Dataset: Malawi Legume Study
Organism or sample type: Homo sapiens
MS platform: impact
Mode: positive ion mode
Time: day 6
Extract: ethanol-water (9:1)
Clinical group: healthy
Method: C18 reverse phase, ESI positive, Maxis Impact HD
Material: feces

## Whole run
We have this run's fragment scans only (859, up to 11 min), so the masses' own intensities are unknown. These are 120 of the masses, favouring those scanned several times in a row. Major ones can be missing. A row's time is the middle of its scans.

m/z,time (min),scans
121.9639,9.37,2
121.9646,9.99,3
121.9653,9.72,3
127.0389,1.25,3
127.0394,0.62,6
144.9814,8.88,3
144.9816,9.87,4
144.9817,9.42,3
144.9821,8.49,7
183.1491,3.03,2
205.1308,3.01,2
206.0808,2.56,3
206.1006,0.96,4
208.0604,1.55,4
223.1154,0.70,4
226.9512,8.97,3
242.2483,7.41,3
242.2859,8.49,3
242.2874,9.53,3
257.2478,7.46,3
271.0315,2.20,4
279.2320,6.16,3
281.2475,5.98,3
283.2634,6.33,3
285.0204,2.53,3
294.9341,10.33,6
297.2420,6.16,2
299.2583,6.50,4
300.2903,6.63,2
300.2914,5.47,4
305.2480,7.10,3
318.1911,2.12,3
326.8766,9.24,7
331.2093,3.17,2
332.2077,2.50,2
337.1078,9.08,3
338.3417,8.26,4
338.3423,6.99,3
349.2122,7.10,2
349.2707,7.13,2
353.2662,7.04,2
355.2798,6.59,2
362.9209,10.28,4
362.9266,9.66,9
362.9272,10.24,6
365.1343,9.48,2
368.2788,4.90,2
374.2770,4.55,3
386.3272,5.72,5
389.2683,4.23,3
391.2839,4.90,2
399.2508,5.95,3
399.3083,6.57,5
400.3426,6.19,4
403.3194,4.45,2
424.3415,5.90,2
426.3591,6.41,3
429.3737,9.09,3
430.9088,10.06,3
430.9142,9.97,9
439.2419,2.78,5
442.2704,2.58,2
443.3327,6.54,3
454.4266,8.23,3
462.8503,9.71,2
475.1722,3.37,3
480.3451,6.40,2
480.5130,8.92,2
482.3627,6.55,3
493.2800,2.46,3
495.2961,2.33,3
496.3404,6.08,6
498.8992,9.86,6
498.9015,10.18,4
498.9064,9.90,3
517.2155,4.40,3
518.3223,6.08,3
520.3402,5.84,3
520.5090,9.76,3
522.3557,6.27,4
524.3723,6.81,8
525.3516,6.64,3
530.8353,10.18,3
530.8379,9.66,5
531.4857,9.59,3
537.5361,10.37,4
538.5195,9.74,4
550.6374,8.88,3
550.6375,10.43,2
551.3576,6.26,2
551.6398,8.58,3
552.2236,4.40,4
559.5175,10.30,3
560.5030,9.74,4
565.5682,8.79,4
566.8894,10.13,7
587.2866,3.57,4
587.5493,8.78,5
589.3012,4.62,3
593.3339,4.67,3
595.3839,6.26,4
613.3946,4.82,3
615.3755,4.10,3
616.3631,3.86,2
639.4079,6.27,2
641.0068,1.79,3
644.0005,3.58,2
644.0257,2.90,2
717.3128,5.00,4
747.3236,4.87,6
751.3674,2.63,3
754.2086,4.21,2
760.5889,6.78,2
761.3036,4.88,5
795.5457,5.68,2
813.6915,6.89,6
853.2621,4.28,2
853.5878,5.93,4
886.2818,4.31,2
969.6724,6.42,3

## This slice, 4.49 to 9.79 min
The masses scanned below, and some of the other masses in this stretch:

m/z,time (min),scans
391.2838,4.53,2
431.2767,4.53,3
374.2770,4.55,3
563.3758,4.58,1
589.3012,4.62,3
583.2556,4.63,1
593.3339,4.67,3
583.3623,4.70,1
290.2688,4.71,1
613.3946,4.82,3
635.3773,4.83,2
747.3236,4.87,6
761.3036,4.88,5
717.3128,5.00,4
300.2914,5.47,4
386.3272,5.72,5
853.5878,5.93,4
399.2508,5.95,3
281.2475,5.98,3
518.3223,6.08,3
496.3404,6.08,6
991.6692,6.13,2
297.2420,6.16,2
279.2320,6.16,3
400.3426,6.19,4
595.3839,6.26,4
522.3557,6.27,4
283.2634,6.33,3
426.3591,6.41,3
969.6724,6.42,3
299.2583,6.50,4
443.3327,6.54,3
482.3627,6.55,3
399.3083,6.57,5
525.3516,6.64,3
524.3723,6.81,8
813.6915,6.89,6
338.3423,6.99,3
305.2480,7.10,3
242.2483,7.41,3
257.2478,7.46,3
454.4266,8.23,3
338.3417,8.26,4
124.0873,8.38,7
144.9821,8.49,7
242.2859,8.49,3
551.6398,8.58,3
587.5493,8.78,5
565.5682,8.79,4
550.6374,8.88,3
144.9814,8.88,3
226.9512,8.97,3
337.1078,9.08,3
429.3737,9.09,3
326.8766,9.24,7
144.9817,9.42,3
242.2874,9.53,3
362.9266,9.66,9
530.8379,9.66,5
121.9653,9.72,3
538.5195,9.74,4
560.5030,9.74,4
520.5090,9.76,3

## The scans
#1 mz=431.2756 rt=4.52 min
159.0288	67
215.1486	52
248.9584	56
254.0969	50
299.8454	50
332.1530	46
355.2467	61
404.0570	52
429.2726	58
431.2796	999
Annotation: Best ion formula, uncertain: C24H40NaO5+. A better scan would help confirm this.

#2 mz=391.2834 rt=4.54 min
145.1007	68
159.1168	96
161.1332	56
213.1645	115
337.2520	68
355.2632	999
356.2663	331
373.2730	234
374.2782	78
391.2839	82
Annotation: [M+H-H2O]+ of C24H40O5; probably cholic acid, CC(CCC(=O)O)C1CCC2C3C(O)CC4CC(O)CCC4(C)C3CC(O)C12C or a near isomer. (p = 0.75).
Assigned peaks:
m/z 391.2839 C24H39O4+ (precursor)
m/z 373.2730 C24H37O3+ (H2O lost)
m/z 355.2632 C24H35O2+ (2 H2O lost)
m/z 337.2520 C24H33O+ (3 H2O lost)
m/z 213.1645 C16H21+ (C8H18O4 lost)
m/z 161.1332 C12H17+
m/z 159.1168 C12H15+
m/z 145.1007 C11H13+
Possible structures (probability):
cholic acid, CC(CCC(=O)O)C1CCC2C3C(O)CC4CC(O)CCC4(C)C3CC(O)C12C as [M+H-H2O]+, p=0.36
CC(CCC(=O)O)C1CCC2C3CCC4CC(O)CCC4(C)C34OC4CC12C as [M+H]+, p=0.04
3beta-Hydroxy-11-oxo-5beta-cholan-24-oic Acid, CC(CCC(=O)O)C1CCC2C3CCC4CC(O)CCC4(C)C3C(=O)CC12C as [M+H]+, p=0.04
CC(CCC(=O)O)C1CCC2C3C(O)CC4CC(O)CCC4(C)C3C(O)CC12C as [M+H-H2O]+, p=0.04
3alpha,12alpha,15alpha-Trihydroxy-5beta-cholan-24-oic Acid, CC(CCC(=O)O)C1CC(O)C2C3CCC4CC(O)CCC4(C)C3CC(O)C12C as [M+H-H2O]+, p=0.04
not listed, p=0.48

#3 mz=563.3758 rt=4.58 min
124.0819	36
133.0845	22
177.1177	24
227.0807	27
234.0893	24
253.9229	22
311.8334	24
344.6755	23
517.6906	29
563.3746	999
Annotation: Composition C27H56NaO10+; not identified further. Another ion of the same compound would help confirm this.

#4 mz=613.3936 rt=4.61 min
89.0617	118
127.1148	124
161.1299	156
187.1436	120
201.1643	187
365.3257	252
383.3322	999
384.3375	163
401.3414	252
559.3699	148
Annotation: Best ion formula, uncertain: C33H57O10+.

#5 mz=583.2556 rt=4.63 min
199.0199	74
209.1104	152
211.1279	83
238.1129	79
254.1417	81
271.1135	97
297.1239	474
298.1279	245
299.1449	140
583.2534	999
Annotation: Best ion formula, uncertain: C33H35N4O6+. (p = 0.84).
Assigned peaks:
m/z 583.2534 C33H35N4O6+ (precursor)
m/z 299.1449 C22H19O+
m/z 298.1279 C14H20NO6+
m/z 297.1239 C17H17N2O3+
m/z 271.1135 C20H15O+
m/z 211.1279 C7H19N2O5+
Possible structures for C33H34N4O6 [M+H]+ (probability):
C=Cc1c(C=C2NC(=O)C(CCC(=O)O)=C2C)[nH]c(C=c2[nH]c(=CC3=NC(=O)C(CCC(=O)O)=C3C)c(C)c2C=C)c1C, p=0.10
C=CC1=C(C)C(=O)NC1=Cc1[nH]c(Cc2[nH]c3c(c2CCC(=O)O)C(C)C2=C(C=C)C(=O)NC2=C3)c(CCC(=O)O)c1C, p=0.08
C=CC1=C(C)C(=O)NC1=Cc1[nH]c(C=c2[nH]c(=CC3=NC(=O)C(C)=C3C=C)c(C)c2CCC(=O)O)c(CCC(=O)O)c1C, p=0.04
not listed, p=0.78

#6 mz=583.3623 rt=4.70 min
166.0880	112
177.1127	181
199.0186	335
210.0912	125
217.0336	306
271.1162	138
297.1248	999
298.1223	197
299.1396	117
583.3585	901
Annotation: Best ion formula, uncertain: C33H52NaO7+. Another ion of the same compound would help confirm this. (p = 0.78)

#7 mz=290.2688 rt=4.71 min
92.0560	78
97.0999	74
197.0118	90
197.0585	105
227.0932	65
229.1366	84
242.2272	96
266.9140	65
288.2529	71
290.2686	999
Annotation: Best ion formula, uncertain: C16H36NO3+. A better scan would help confirm this.

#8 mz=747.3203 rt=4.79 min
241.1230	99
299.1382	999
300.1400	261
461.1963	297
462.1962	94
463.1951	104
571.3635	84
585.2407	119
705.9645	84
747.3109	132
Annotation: Best ion formula, uncertain: C39H47N4O11+. A better scan would help confirm this. (p = 0.70).
Assigned peaks:
m/z 462.1962 C20H32NO11+
m/z 299.1382 C17H19N2O3+
m/z 241.1230 C16H17O2+
Possible structures for C39H46N4O11 [M+H]+ (probability):
C=CC1=C(C)C(=Cc2[nH]c(Cc3[nH]c(C=C4NC(=O)C(C)=C4C=C)c(C)c3CCC(=O)OCC3OC(O)C(O)C(O)C3O)c(CCC(=O)O)c2C)NC1=O, p=0.25
C=CC1=C(C)C(=Cc2[nH]c(Cc3[nH]c(C=C4NC(=O)C(C)=C4C=C)c(C)c3CCC(=O)O)c(CCC(=O)OC3OC(CO)C(O)C(O)C3O)c2C)NC1=O, p=0.13
not listed, p=0.62

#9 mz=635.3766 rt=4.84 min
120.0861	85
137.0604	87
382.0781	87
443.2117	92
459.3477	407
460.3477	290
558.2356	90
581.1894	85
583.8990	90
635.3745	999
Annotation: Best ion formula, uncertain: C33H56NaO10+.

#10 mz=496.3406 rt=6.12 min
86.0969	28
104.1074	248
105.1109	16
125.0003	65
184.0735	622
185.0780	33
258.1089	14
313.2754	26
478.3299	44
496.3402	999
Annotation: lysophosphatidylcholine; LPC 16:0; C24H50NO7P; [M+H]+.
Assigned peaks:
m/z 496.3402 C24H51NO7P+ (precursor)
m/z 478.3299 C24H49NO6P+ (H2O lost)
m/z 313.2754 C19H37O3+ (C5H14NO4P lost)
m/z 184.0735 C5H15NO4P+
m/z 125.0003 C2H6O4P+
m/z 104.1074 C5H14NO+
m/z 86.0969 C5H12N+

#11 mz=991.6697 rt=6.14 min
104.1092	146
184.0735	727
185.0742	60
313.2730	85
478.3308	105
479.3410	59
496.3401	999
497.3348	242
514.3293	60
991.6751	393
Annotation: Appears at about the same time as scan 10, and the two masses fit one molecule, C24H50NO7P, as [M+H]+ there and [2M+H]+ here. That would make the ion C48H101N2O14P2+.
Assigned peaks:
m/z 991.6751 C48H101N2O14P2+ (precursor)
m/z 313.2730 C19H37O3+
m/z 184.0735 C5H15NO4P+

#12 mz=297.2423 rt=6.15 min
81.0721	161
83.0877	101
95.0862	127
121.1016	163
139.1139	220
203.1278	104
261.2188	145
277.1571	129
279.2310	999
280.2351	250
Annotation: Composition C18H33O3+; not identified further. (p = 1.00).
Assigned peaks:
m/z 279.2310 C18H31O2+ (H2O lost)
m/z 121.1016 C9H13+ (C9H20O3 lost)
m/z 95.0862 C7H11+

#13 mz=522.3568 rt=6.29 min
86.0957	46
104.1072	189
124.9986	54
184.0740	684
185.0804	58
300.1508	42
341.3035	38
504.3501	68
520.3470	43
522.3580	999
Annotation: Lipid: LPC 18:1 (C26H52NO7P, [M+H]+).
Assigned peaks:
m/z 522.3580 C26H53NO7P+ (precursor)
m/z 341.3035 C21H41O3+ (C5H12NO4P lost)
m/z 185.0804 C9H13O4+
m/z 184.0740 C5H15NO4P+
m/z 104.1072 C5H14NO+
m/z 86.0957 C5H12N+

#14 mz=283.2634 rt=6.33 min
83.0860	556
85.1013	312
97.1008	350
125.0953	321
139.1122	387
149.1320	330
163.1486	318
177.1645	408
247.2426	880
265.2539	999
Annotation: Composition C18H35O2+; not identified further. (p = 1.00).
Assigned peaks:
m/z 265.2539 C18H33O+ (H2O lost)
m/z 247.2426 C18H31+ (2 H2O lost)
m/z 149.1320 C11H17+
m/z 139.1122 C9H15O+ (C9H20O lost)
m/z 125.0953 C8H13O+ (C10H22O lost)
m/z 97.1008 C7H13+ (C11H22O2 lost)
m/z 85.1013 C6H13+ (C12H22O2 lost)
m/z 83.0860 C6H11+

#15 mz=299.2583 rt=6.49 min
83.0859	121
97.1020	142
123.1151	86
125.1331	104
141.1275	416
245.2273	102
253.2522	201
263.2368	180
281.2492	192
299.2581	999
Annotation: Composition C18H35O3+; not identified further. (p = 1.00).
Assigned peaks:
m/z 299.2581 C18H35O3+ (precursor)
m/z 281.2492 C18H33O2+ (H2O lost)
m/z 263.2368 C18H31O+ (2 H2O lost)
m/z 253.2522 C17H33O+ (CH2O2 lost)
m/z 245.2273 C18H29+ (3 H2O lost)
m/z 141.1275 C9H17O+ (C9H18O2 lost)
m/z 125.1331 C9H17+ (C9H18O3 lost)
m/z 97.1020 C7H13+
m/z 83.0859 C6H11+

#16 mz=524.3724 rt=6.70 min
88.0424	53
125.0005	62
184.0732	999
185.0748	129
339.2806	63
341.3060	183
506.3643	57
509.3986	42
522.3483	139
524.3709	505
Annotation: Composition C26H55NO7P+; not identified further. (p = 0.99).
Assigned peaks:
m/z 524.3709 C26H55NO7P+ (precursor)
m/z 506.3643 C26H53NO6P+ (H2O lost)
m/z 341.3060 C21H41O3+ (C5H14NO4P lost)
m/z 184.0732 C5H15NO4P+
m/z 125.0005 C2H6O4P+

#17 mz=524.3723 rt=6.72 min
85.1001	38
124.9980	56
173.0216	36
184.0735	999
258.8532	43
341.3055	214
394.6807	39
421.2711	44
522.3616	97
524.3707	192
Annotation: Composition C26H55NO7P+; not identified further. (p = 1.00).
Assigned peaks:
m/z 524.3707 C26H55NO7P+ (precursor)
m/z 421.2711 C21H42O6P+ (C5H13NO lost)
m/z 341.3055 C21H41O3+ (C5H14NO4P lost)
m/z 184.0735 C5H15NO4P+

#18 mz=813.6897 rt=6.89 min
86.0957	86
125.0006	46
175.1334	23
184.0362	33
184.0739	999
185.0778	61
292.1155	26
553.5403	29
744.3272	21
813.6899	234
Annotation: Lipid: SM 42:2;O2 (C47H93N2O6P, [M+H]+).
Assigned peaks:
m/z 813.6899 C47H94N2O6P+ (precursor)
m/z 184.0739 C5H15NO4P+
m/z 125.0006 C2H6O4P+
m/z 86.0957 C5H12N+

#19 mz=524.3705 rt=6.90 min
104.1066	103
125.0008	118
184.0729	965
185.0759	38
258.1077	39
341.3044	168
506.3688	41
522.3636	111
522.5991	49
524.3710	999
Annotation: [M+H]+ of LPC 18:0, C26H54NO7P (rule-based lipid annotation).
Assigned peaks:
m/z 524.3710 C26H55NO7P+ (precursor)
m/z 341.3044 C21H41O3+ (C5H14NO4P lost)
m/z 184.0729 C5H15NO4P+
m/z 125.0008 C2H6O4P+
m/z 104.1066 C5H14NO+

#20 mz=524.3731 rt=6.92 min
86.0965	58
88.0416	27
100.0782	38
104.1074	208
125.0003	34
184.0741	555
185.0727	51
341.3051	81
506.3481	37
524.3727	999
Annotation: LPC 18:0, C26H54NO7P, [M+H]+; lysophosphatidylcholine by its class-specific fragments.
Assigned peaks:
m/z 524.3727 C26H55NO7P+ (precursor)
m/z 341.3051 C21H41O3+ (C5H14NO4P lost)
m/z 184.0741 C5H15NO4P+
m/z 125.0003 C2H6O4P+
m/z 104.1074 C5H14NO+
m/z 86.0965 C5H12N+

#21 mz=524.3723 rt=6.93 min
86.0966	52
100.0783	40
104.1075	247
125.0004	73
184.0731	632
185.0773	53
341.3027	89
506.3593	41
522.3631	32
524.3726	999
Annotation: [M+H]+ of LPC 18:0, C26H54NO7P (rule-based lipid annotation).
Assigned peaks:
m/z 524.3726 C26H55NO7P+ (precursor)
m/z 506.3593 C26H53NO6P+ (H2O lost)
m/z 341.3027 C21H41O3+ (C5H14NO4P lost)
m/z 184.0731 C5H15NO4P+
m/z 125.0004 C2H6O4P+
m/z 104.1075 C5H14NO+
m/z 86.0966 C5H12N+

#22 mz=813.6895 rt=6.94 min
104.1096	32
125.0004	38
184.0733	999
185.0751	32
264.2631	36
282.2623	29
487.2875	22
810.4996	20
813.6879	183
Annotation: Level 3: SM 42:2;O2 | C47H93N2O6P | [M+H]+.
Assigned peaks:
m/z 813.6879 C47H94N2O6P+ (precursor)
m/z 184.0733 C5H15NO4P+

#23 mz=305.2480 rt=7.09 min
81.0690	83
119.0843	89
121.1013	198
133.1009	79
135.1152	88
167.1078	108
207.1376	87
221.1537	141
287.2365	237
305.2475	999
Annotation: Composition C20H33O2+; not identified further. (p = 1.00).
Assigned peaks:
m/z 305.2475 C20H33O2+ (precursor)
m/z 287.2365 C20H31O+ (H2O lost)
m/z 221.1537 C14H21O2+ (C6H12 lost)
m/z 207.1376 C13H19O2+ (C7H14 lost)
m/z 167.1078 C10H15O2+ (C10H18 lost)
m/z 133.1009 C10H13+ (C10H20O2 lost)
m/z 121.1013 C9H13+ (C11H20O2 lost)
m/z 119.0843 C9H11+ (C11H22O2 lost)
m/z 81.0690 C6H9+

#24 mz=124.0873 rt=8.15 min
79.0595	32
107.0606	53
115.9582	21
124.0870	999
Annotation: Ion C6H10N3+, likely [M+H]+ of C6H9N3; structure open. (p = 0.96).
Assigned peaks:
m/z 124.0870 C6H10N3+ (precursor)
m/z 107.0606 C6H7N2+ (NH3 lost)
Possible structures for C6H9N3 [M+H]+ (probability):
benzene-1,3,5-triamine, Nc1cc(N)cc(N)c1, p=0.33
benzene-1,2,4-triamine, Nc1ccc(N)c(N)c1, p=0.18
6,8,9-triazatetracyclo[3.3.1.02,4.03,7]nonane, N1C2NC3NC1C1C2C31, p=0.03
not listed, p=0.46

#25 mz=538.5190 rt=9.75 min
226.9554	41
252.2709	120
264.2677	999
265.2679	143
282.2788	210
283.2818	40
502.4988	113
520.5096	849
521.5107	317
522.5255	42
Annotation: Level 3: Cer 18:1;O2/16:0 | C34H67NO3 | [M+H]+. Double-bond positions are not determined.
Assigned peaks:
m/z 520.5096 C34H66NO2+ (H2O lost)
m/z 502.4988 C34H64NO+ (2 H2O lost)
m/z 282.2788 C18H36NO+
m/z 264.2677 C18H34N+

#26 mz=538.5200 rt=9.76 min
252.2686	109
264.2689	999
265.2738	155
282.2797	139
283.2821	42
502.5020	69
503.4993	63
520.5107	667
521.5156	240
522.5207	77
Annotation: Lipid: Cer 18:1;O2/16:0 (C34H67NO3, [M+H]+).
Assigned peaks:
m/z 520.5107 C34H66NO2+ (H2O lost)
m/z 502.5020 C34H64NO+ (2 H2O lost)
m/z 282.2797 C18H36NO+
m/z 264.2689 C18H34N+
m/z 252.2686 C17H34N+

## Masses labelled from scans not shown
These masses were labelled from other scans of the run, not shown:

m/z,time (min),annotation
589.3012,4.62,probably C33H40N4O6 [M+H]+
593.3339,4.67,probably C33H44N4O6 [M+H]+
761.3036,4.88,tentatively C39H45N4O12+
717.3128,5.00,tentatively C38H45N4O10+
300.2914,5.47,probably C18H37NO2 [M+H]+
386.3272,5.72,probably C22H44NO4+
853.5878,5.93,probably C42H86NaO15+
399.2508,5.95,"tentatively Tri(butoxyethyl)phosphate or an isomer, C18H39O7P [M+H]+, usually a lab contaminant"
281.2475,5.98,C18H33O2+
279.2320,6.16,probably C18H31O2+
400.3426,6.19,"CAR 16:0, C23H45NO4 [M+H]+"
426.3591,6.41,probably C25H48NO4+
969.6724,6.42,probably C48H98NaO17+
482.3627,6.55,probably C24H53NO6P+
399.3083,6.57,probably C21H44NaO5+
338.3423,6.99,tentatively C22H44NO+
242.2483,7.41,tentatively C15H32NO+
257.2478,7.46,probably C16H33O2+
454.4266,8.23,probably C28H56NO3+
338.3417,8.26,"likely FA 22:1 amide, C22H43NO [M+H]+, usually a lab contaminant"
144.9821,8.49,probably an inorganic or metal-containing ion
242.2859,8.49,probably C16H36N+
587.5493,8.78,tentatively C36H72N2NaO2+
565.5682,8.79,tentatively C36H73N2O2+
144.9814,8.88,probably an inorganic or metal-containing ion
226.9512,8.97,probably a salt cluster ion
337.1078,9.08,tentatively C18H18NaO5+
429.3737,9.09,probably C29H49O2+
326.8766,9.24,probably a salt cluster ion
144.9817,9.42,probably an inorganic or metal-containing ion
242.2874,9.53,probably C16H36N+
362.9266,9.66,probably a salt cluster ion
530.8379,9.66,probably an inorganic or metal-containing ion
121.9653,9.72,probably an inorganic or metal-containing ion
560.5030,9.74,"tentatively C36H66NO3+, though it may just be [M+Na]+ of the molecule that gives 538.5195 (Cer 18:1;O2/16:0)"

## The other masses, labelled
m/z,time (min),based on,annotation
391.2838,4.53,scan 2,"likely cholic acid or an isomer, C24H40O5 [M+H-H2O]+"
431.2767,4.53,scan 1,tentatively C24H40NaO5+
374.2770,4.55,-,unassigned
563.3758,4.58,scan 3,probably C27H56NaO10+
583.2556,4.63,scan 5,tentatively C33H35N4O6+
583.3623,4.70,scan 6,tentatively C33H52NaO7+
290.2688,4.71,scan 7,tentatively C16H36NO3+
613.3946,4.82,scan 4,tentatively C33H57O10+
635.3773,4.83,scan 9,tentatively C33H56NaO10+
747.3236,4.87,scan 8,tentatively C39H47N4O11+
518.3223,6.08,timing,probably [M+Na]+ of the molecule that gives 496.3404 (LPC 16:0)
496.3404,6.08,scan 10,"LPC 16:0, C24H50NO7P [M+H]+"
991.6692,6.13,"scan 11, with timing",probably [2M+H]+ of the molecule that gives 496.3404 (LPC 16:0)
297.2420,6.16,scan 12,C18H33O3+
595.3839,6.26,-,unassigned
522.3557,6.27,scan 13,"LPC 18:1, C26H52NO7P [M+H]+"
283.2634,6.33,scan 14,C18H35O2+
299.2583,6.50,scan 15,C18H35O3+
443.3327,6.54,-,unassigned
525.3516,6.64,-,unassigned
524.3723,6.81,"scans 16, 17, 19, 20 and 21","LPC 18:0, C26H54NO7P [M+H]+"
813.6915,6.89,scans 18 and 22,"SM 42:2;O2, C47H93N2O6P [M+H]+"
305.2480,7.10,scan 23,C20H33O2+
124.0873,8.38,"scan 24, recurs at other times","probably C6H9N3 [M+H]+ (perhaps background, or a peak's tail)"
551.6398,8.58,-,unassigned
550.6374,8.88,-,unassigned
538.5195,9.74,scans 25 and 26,"Cer 18:1;O2/16:0, C34H67NO3 [M+H]+"
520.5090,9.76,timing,probably [M+H-H2O]+ of the molecule that gives 538.5195 (Cer 18:1;O2/16:0)

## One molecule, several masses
- At 6.08 min, 3 masses probably come from one molecule, LPC 16:0 (C24H50NO7P): 496.3404 [M+H]+, 518.3223 [M+Na]+ and 991.6692 [2M+H]+.
- At 9.74 min, 2 masses probably come from one molecule, Cer 18:1;O2/16:0 (C34H67NO3): 538.5195 [M+H]+ and 520.5090 [M+H-H2O]+.